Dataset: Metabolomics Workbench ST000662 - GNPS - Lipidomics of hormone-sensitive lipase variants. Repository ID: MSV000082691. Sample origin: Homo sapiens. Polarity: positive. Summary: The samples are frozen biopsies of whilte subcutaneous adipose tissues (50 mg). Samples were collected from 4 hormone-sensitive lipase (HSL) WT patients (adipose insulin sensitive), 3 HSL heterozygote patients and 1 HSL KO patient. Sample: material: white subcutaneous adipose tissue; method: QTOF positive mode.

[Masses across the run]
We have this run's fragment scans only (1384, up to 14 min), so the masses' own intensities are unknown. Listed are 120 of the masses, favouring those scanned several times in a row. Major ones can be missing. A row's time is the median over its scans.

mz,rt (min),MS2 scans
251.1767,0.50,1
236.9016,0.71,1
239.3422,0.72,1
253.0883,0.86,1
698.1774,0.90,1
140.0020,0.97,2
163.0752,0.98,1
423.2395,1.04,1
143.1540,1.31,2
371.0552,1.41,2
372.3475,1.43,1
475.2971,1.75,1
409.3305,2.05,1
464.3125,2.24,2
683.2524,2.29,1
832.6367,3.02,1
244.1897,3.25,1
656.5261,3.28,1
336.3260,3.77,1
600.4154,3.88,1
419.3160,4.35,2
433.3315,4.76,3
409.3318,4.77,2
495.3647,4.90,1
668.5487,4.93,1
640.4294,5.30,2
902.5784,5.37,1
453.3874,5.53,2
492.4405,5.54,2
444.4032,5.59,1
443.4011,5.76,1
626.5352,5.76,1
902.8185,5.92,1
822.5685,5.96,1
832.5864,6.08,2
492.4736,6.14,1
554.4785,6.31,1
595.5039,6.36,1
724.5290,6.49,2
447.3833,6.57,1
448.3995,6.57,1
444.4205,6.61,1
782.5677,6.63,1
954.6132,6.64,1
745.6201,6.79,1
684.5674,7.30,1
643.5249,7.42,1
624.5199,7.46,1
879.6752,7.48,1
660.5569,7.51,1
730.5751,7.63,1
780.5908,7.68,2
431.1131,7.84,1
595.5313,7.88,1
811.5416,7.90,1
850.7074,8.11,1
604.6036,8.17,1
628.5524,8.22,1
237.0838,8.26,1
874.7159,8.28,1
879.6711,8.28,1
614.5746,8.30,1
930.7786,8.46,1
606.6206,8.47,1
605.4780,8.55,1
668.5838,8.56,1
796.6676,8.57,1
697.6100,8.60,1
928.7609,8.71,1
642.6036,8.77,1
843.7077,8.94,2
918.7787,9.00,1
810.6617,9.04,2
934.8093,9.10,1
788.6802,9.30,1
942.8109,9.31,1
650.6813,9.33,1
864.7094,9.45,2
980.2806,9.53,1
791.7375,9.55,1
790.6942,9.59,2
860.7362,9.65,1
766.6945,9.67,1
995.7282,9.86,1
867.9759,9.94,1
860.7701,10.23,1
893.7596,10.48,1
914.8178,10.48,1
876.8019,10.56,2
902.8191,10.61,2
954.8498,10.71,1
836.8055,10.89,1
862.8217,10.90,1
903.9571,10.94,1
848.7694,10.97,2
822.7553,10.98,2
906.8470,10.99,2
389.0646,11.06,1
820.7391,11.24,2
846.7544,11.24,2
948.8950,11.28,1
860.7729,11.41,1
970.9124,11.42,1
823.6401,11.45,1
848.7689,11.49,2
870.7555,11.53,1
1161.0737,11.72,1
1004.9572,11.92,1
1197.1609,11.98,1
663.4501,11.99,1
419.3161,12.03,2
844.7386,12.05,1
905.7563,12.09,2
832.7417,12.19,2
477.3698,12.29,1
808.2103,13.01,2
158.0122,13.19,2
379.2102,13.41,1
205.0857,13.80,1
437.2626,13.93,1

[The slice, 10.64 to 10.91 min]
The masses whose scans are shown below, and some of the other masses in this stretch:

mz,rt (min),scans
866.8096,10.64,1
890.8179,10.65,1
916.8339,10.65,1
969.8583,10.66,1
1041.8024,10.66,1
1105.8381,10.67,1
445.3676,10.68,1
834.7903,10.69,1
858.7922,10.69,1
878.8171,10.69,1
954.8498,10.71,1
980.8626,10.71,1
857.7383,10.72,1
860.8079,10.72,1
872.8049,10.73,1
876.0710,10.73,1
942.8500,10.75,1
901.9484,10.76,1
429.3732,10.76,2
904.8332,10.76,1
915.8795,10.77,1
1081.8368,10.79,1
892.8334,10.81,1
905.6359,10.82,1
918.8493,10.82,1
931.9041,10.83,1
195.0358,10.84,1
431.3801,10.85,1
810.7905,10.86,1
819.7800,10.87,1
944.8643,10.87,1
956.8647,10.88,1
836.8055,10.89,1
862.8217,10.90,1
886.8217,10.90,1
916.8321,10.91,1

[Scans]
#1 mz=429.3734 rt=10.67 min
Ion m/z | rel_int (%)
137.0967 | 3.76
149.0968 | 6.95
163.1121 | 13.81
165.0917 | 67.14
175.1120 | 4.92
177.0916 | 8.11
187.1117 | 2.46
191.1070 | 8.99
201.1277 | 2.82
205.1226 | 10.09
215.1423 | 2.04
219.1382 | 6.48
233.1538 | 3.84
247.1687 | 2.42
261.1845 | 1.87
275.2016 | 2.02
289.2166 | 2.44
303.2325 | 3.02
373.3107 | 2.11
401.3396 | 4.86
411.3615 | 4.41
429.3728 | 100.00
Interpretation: Ion formula C29H49O2+; adduct and structure open. Confidence 0.99. Likely class: Prenol lipids.
Annotated peaks: 137.0967 C9H13O+; 149.0968 C10H13O+; 163.1121 C11H15O+; 165.0917 C10H13O2+; 175.1120 C12H15O+; 177.0916 C11H13O2+; 191.1070 C12H15O2+; 201.1277 C14H17O+; 205.1226 C13H17O2+; 219.1382 C14H19O2+; 233.1538 C15H21O2+ loss of C14H28; 303.2325 C20H31O2+ loss of C9H18; 401.3396 C27H45O2+ loss of C2H4; 411.3615 C29H47O+ loss of H2O; 429.3728 precursor

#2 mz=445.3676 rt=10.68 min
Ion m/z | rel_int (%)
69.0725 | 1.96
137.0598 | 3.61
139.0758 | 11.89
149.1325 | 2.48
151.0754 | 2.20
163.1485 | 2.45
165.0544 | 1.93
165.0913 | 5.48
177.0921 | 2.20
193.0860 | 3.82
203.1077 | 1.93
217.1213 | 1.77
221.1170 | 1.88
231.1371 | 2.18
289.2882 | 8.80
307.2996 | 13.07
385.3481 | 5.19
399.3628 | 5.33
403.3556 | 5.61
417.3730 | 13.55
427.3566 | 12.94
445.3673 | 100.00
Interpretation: Ion formula C29H49O3+; adduct and structure open. Confidence 0.98.
Annotated peaks: 137.0598 C8H9O2+; 139.0758 C8H11O2+; 149.1325 C11H17+; 151.0754 C9H11O2+; 163.1485 C12H19+; 165.0544 C9H9O3+; 165.0913 C10H13O2+; 177.0921 C11H13O2+; 193.0860 C11H13O3+; 203.1077 C13H15O2+; 217.1213 C14H17O2+; 221.1170 C13H17O3+; 231.1371 C15H19O2+; 289.2882 C21H37+ loss of C8H12O3; 307.2996 C21H39O+ loss of C8H10O2; 385.3481 C27H45O+ loss of C2H4O2; 399.3628 C28H47O+ loss of CH2O2; 403.3556 C27H47O2+ loss of C2H2O; 417.3730 C28H49O2+ loss of CO; 427.3566 C29H47O2+ loss of H2O; 445.3673 precursor

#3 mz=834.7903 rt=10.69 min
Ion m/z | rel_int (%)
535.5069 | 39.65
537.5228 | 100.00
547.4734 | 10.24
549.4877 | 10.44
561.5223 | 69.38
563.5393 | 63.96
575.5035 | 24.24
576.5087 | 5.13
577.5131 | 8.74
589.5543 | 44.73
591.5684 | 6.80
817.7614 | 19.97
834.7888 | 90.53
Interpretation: C53H104NO5+; most likely C53H100O5 as [M+NH4]+. No structure assigned. Confidence 0.99. Likely class: Glycerolipids.
Annotated peaks: 535.5069 C35H67O3+; 537.5228 C35H69O3+; 549.4877 C35H65O4+; 561.5223 C37H69O3+; 563.5393 C37H71O3+; 589.5543 C39H73O3+; 591.5684 C39H75O3+; 817.7614 C53H101O5+ loss of NH3; 834.7888 precursor

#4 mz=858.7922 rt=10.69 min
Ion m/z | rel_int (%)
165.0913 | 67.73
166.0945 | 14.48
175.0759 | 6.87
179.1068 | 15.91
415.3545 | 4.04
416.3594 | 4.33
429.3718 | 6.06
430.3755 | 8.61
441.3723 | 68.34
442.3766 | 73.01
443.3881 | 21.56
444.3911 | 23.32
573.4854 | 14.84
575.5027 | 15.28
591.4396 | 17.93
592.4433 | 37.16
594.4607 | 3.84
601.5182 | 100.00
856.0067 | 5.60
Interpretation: Tentative composition C55H104NO5+.
Annotated peaks: 165.0913 C10H13O2+; 175.0759 C11H11O2+; 179.1068 C11H15O2+; 415.3545 C28H47O2+; 429.3718 C29H49O2+; 441.3723 C30H49O2+; 443.3881 C30H51O2+; 573.4854 C37H65O4+; 575.5027 C37H67O4+; 601.5182 C39H69O4+

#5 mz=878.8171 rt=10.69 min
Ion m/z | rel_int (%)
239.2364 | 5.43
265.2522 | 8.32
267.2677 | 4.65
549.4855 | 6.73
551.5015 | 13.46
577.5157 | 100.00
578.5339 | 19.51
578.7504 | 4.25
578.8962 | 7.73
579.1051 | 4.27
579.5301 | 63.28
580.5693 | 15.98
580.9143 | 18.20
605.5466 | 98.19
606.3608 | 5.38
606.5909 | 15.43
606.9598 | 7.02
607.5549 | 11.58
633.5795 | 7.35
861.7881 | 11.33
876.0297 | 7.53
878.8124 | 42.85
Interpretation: triacylglycerol; TG 52:1; C55H104O6; [M+NH4]+.
Annotated peaks: 239.2364 C16H31O+; 265.2522 C18H33O+; 267.2677 C18H35O+; 549.4855 C35H65O4+; 551.5015 C35H67O4+; 577.5157 C37H69O4+; 580.5693 C37H74NO3+; 605.5466 C39H73O4+; 633.5795 C41H77O4+; 861.7881 C55H105O6+ loss of NH3; 878.8124 precursor

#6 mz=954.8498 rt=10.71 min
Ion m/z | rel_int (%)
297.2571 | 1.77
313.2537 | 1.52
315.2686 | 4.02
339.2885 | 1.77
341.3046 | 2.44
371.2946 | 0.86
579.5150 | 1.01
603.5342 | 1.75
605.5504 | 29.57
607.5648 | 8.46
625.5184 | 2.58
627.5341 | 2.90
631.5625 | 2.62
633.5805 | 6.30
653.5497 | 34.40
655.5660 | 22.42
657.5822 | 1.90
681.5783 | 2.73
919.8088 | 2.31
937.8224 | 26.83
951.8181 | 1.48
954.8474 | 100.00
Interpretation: triacylglycerol; TG 58:5; C61H108O6; [M+NH4]+.
Annotated peaks: 297.2571 C22H33+; 313.2537 C22H33O+; 315.2686 C22H35O+; 339.2885 C21H39O3+; 341.3046 C21H41O3+; 603.5342 C39H71O4+; 605.5504 C39H73O4+; 607.5648 C39H75O4+; 625.5184 C41H69O4+; 627.5341 C41H71O4+; 631.5625 C41H75O4+; 633.5805 C41H77O4+; 653.5497 C43H73O4+; 655.5660 C43H75O4+; 657.5822 C43H77O4+; 681.5783 C45H77O4+; 919.8088 C61H107O5+ loss of H2O + NH3; 937.8224 C61H109O6+ loss of NH3; 954.8474 precursor

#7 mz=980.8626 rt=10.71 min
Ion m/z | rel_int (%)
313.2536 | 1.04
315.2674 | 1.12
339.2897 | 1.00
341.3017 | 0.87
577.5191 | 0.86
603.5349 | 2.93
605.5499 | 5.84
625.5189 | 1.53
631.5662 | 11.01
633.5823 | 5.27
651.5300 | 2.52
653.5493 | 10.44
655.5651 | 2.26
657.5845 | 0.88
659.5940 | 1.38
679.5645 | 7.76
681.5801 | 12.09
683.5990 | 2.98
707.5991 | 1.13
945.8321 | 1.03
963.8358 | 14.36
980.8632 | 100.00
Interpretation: Level 3: TG 60:6 | C63H110O6 | [M+NH4]+. Sum composition; the individual chains are not resolved.
Annotated peaks: 313.2536 C22H33O+; 315.2674 C22H35O+; 339.2897 C21H39O3+; 577.5191 C37H69O4+; 603.5349 C39H71O4+; 605.5499 C39H73O4+; 625.5189 C41H69O4+; 631.5662 C41H75O4+; 633.5823 C41H77O4+; 653.5493 C43H73O4+; 655.5651 C43H75O4+; 657.5845 C43H77O4+; 659.5940 C43H79O4+; 679.5645 C45H75O4+; 681.5801 C45H77O4+; 683.5990 C45H79O4+; 707.5991 C47H79O4+; 945.8321 C63H109O5+ loss of H2O + NH3; 963.8358 C63H111O6+ loss of NH3; 980.8632 precursor

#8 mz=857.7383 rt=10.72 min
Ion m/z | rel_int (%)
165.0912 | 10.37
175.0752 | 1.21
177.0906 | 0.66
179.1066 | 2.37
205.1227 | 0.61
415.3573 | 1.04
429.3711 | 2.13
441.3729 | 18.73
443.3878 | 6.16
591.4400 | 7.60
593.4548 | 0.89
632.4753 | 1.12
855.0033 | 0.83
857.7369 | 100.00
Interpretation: Tentative composition C58H97O4+. Confidence 0.73.
Annotated peaks: 165.0912 C10H13O2+; 175.0752 C11H11O2+; 179.1066 C11H15O2+; 415.3573 C28H47O2+; 429.3711 C29H49O2+; 441.3729 C30H49O2+; 443.3878 C30H51O2+; 591.4400 C39H59O4+; 593.4548 C39H61O4+; 857.7369 precursor

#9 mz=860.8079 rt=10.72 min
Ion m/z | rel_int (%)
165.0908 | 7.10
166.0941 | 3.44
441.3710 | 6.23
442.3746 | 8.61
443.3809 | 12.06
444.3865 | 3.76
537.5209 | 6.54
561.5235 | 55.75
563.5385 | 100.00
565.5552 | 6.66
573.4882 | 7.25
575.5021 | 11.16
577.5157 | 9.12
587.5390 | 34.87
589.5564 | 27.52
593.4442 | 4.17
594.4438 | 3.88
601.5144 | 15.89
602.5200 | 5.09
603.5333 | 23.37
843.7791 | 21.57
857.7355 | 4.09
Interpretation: C55H106NO5+; most likely C55H102O5 as [M+NH4]+. No structure assigned. Confidence 0.96. Likely class: Glycerolipids.
Annotated peaks: 165.0908 C10H13O2+; 441.3710 C30H49O2+; 537.5209 C35H69O3+; 561.5235 C37H69O3+; 563.5385 C37H71O3+; 565.5552 C37H73O3+; 575.5021 C37H67O4+; 577.5157 C37H69O4+; 587.5390 C39H71O3+; 589.5564 C39H73O3+; 603.5333 C39H71O4+; 843.7791 C55H103O5+ loss of NH3

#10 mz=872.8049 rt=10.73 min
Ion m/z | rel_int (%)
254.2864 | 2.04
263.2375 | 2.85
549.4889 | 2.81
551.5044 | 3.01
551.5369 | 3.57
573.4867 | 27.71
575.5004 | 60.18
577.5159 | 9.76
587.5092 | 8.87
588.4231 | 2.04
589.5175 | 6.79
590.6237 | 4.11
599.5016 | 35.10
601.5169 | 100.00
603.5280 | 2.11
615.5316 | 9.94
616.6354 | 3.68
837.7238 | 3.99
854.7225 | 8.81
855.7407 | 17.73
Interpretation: Tentative composition C56H106NO5+. This ion alone may not settle the call. Confidence 0.90.
Annotated peaks: 573.4867 C37H65O4+; 575.5004 C37H67O4+; 577.5159 C37H69O4+; 589.5175 C38H69O4+; 590.6237 C40H80NO+; 601.5169 C39H69O4+; 615.5316 C40H71O4+

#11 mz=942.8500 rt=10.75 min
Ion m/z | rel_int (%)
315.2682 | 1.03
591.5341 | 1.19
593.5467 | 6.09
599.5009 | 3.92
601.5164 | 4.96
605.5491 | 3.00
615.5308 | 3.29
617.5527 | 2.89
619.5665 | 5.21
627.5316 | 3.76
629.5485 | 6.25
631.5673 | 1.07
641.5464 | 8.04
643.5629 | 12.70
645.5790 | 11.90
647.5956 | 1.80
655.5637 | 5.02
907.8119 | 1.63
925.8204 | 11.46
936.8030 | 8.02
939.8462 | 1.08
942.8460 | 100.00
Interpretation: Lipid: TG 57:4 (C60H108O6, [M+NH4]+).
Annotated peaks: 315.2682 C22H35O+; 591.5341 C38H71O4+; 593.5467 C38H73O4+; 599.5009 C39H67O4+; 601.5164 C39H69O4+; 605.5491 C39H73O4+; 615.5308 C40H71O4+; 617.5527 C40H73O4+; 619.5665 C40H75O4+; 627.5316 C41H71O4+; 629.5485 C41H73O4+; 631.5673 C41H75O4+; 641.5464 C42H73O4+; 643.5629 C42H75O4+; 645.5790 C42H77O4+; 647.5956 C42H79O4+; 655.5637 C43H75O4+; 907.8119 C60H107O5+ loss of H2O + NH3; 925.8204 C60H109O6+ loss of NH3; 942.8460 precursor

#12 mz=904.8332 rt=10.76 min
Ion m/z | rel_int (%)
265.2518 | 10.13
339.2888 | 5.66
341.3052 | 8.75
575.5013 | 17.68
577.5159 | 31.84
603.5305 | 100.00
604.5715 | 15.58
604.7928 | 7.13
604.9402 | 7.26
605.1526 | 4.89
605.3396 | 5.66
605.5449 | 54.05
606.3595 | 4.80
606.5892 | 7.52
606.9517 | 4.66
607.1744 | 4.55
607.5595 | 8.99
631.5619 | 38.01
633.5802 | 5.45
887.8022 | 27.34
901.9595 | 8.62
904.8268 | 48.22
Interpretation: Lipid: TG 54:2 (C57H106O6, [M+NH4]+). Only the total of carbons and double bonds is known.
Annotated peaks: 265.2518 C18H33O+; 339.2888 C21H39O3+; 341.3052 C21H41O3+; 575.5013 C37H67O4+; 577.5159 C37H69O4+; 604.5715 C39H74NO3+; 633.5802 C41H77O4+; 887.8022 C57H107O6+ loss of NH3; 904.8268 precursor

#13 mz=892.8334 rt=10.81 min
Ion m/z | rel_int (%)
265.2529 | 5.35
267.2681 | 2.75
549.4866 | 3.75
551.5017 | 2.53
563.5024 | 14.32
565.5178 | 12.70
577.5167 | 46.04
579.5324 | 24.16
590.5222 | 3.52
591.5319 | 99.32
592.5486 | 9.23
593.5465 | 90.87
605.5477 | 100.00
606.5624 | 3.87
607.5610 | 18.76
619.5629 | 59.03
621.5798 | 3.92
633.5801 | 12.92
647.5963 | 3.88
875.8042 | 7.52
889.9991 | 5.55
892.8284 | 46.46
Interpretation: triacylglycerol; TG 53:1; C56H106O6; [M+NH4]+. Only the total of carbons and double bonds is known.
Annotated peaks: 265.2529 C18H33O+; 563.5024 C36H67O4+; 565.5178 C36H69O4+; 577.5167 C37H69O4+; 579.5324 C37H71O4+; 591.5319 C38H71O4+; 605.5477 C39H73O4+; 619.5629 C40H75O4+; 633.5801 C41H77O4+; 875.8042 C56H107O6+ loss of NH3; 892.8284 precursor

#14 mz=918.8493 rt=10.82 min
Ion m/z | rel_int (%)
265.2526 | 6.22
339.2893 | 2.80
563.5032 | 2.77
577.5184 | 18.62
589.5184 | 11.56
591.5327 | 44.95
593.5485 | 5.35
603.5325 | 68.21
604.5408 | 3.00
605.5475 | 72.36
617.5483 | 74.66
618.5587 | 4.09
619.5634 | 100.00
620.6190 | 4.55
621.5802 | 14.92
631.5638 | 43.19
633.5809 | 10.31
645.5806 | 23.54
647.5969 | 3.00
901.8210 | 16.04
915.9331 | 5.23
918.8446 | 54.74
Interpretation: Level 3: TG 55:2 | C58H108O6 | [M+NH4]+. Sum composition; the individual chains are not resolved.
Annotated peaks: 265.2526 C18H33O+; 577.5184 C37H69O4+; 589.5184 C38H69O4+; 591.5327 C38H71O4+; 593.5485 C38H73O4+; 603.5325 C39H71O4+; 605.5475 C39H73O4+; 617.5483 C40H73O4+; 619.5634 C40H75O4+; 621.5802 C40H77O4+; 631.5638 C41H75O4+; 633.5809 C41H77O4+; 645.5806 C42H77O4+; 901.8210 C58H109O6+ loss of NH3; 918.8446 precursor

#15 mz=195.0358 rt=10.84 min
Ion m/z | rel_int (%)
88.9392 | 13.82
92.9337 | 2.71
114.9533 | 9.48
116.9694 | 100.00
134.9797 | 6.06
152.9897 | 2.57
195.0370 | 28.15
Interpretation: Reads as inorganic or metal-containing ion. Confidence 0.80.

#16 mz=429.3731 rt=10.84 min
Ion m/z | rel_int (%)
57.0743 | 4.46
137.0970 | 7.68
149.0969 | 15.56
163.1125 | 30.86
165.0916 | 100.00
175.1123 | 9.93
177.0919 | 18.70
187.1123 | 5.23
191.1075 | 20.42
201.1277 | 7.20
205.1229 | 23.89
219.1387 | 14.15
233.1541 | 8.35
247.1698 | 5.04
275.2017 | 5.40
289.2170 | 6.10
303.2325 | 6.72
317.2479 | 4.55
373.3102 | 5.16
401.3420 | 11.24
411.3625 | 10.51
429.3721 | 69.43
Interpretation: Ion formula C29H49O2+; adduct and structure open. Confidence 0.99. Likely class: Prenol lipids. Possibly formed in the source.
Annotated peaks: 137.0970 C9H13O+; 149.0969 C10H13O+; 163.1125 C11H15O+; 165.0916 C10H13O2+; 175.1123 C12H15O+; 177.0919 C11H13O2+; 187.1123 C13H15O+; 191.1075 C12H15O2+; 201.1277 C14H17O+; 205.1229 C13H17O2+; 219.1387 C14H19O2+; 233.1541 C15H21O2+ loss of C14H28; 247.1698 C16H23O2+ loss of C13H26; 275.2017 C18H27O2+ loss of C11H22; 289.2170 C19H29O2+ loss of C10H20; 303.2325 C20H31O2+ loss of C9H18; 317.2479 C21H33O2+ loss of C8H16; 373.3102 C25H41O2+ loss of C4H8; 401.3420 C27H45O2+ loss of C2H4; 411.3625 C29H47O+ loss of H2O; 429.3721 precursor

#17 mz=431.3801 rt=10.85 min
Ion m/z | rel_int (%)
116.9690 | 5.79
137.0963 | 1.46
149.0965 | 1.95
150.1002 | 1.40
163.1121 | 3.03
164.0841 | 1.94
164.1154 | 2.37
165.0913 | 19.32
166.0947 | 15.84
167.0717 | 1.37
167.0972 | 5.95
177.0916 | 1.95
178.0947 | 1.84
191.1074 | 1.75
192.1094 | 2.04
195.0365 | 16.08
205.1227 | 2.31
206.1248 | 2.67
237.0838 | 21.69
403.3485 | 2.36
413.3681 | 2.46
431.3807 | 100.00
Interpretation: Tentative composition C29H49O2+. What was isolated is the M+2 isotope of that ion.

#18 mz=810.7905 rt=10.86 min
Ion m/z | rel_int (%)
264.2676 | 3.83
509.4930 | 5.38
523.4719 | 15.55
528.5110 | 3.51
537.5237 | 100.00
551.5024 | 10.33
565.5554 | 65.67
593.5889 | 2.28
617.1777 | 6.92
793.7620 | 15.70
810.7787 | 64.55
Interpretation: Tentative composition C51H104NO5+.
Annotated peaks: 509.4930 C33H65O3+; 537.5237 C35H69O3+; 565.5554 C37H73O3+; 793.7620 C51H101O5+ loss of NH3

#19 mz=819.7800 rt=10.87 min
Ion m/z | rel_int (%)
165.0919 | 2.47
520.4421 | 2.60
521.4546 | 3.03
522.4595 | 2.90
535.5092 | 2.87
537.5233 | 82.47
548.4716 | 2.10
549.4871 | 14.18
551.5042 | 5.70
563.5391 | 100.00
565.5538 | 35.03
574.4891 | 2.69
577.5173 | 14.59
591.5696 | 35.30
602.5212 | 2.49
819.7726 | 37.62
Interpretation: C53H103O5+; most likely C53H102O5 as [M+H]+. No structure assigned. Confidence 0.95. Likely class: Glycerolipids.
Annotated peaks: 537.5233 C35H69O3+; 549.4871 C35H65O4+; 551.5042 C35H67O4+; 563.5391 C37H71O3+; 565.5538 C37H73O3+; 577.5173 C37H69O4+; 591.5696 C39H75O3+; 819.7726 precursor

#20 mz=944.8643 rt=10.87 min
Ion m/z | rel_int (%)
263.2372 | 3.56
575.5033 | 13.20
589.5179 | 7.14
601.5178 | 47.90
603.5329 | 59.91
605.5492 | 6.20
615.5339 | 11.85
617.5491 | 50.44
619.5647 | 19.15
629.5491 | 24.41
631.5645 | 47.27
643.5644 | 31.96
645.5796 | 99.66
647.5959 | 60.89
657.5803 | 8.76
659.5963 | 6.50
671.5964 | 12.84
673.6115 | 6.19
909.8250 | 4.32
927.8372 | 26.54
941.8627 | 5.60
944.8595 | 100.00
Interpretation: [M+NH4]+ of TG 57:3, C60H110O6 (rule-based lipid annotation).
Annotated peaks: 575.5033 C37H67O4+; 589.5179 C38H69O4+; 601.5178 C39H69O4+; 603.5329 C39H71O4+; 605.5492 C39H73O4+; 615.5339 C40H71O4+; 617.5491 C40H73O4+; 619.5647 C40H75O4+; 629.5491 C41H73O4+; 631.5645 C41H75O4+; 643.5644 C42H75O4+; 645.5796 C42H77O4+; 647.5959 C42H79O4+; 657.5803 C43H77O4+; 659.5963 C43H79O4+; 671.5964 C44H79O4+; 673.6115 C44H81O4+; 909.8250 C60H109O5+ loss of H2O + NH3; 927.8372 C60H111O6+ loss of NH3; 944.8595 precursor

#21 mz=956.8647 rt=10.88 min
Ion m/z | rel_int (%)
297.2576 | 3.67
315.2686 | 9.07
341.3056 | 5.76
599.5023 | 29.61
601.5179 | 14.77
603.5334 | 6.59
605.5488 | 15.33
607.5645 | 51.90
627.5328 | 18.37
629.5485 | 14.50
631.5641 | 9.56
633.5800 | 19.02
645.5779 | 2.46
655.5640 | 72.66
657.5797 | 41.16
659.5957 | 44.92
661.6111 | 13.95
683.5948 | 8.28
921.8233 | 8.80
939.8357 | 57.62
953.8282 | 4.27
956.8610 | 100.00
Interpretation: [M+NH4]+ of TG 58:4, C61H110O6 (rule-based lipid annotation). Sum composition; the individual chains are not resolved.
Annotated peaks: 297.2576 C22H33+; 315.2686 C22H35O+; 341.3056 C21H41O3+; 599.5023 C39H67O4+; 601.5179 C39H69O4+; 603.5334 C39H71O4+; 605.5488 C39H73O4+; 607.5645 C39H75O4+; 627.5328 C41H71O4+; 629.5485 C41H73O4+; 631.5641 C41H75O4+; 633.5800 C41H77O4+; 655.5640 C43H75O4+; 657.5797 C43H77O4+; 659.5957 C43H79O4+; 661.6111 C43H81O4+; 683.5948 C45H79O4+; 921.8233 C61H109O5+ loss of H2O + NH3; 939.8357 C61H111O6+ loss of NH3; 956.8610 precursor

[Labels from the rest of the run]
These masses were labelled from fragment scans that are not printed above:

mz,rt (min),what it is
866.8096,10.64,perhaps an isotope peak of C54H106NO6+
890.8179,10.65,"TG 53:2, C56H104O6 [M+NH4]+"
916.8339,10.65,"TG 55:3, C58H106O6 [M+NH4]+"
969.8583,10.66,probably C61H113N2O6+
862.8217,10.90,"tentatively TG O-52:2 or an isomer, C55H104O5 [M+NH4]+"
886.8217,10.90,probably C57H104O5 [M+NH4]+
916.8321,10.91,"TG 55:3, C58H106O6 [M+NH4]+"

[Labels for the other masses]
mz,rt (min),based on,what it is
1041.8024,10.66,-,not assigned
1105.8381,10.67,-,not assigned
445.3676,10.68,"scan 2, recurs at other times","C29H49O3+ (perhaps background, or a peak's tail)"
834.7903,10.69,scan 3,probably C53H100O5 [M+NH4]+
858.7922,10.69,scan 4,tentatively C55H104NO5+
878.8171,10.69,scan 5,"TG 52:1, C55H104O6 [M+NH4]+"
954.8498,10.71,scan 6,"TG 58:5, C61H108O6 [M+NH4]+"
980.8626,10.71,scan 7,"TG 60:6, C63H110O6 [M+NH4]+"
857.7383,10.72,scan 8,tentatively C58H97O4+
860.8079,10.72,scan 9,probably C55H102O5 [M+NH4]+
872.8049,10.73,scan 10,tentatively C56H106NO5+
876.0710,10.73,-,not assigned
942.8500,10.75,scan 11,"TG 57:4, C60H108O6 [M+NH4]+"
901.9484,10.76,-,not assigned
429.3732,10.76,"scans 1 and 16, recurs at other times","C29H49O2+ (perhaps background, or a peak's tail)"
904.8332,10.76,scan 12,"TG 54:2, C57H106O6 [M+NH4]+"
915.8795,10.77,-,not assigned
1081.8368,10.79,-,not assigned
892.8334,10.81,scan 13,"TG 53:1, C56H106O6 [M+NH4]+"
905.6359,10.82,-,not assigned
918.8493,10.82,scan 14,"TG 55:2, C58H108O6 [M+NH4]+"
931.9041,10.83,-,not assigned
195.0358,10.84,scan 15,probably an inorganic or metal-containing ion
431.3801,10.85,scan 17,perhaps an isotope peak of C29H49O2+
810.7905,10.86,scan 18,tentatively C51H104NO5+
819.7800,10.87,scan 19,probably C53H102O5 [M+H]+
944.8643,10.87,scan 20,"TG 57:3, C60H110O6 [M+NH4]+"
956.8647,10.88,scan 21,"TG 58:4, C61H110O6 [M+NH4]+"
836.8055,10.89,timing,probably [M+NH4]+ of the molecule that gives 819.7800 (C53H102O5)

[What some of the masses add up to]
- At 10.87 min, 2 masses probably come from one molecule, C53H102O5: 819.7800 [M+H]+ and 836.8055 [M+NH4]+.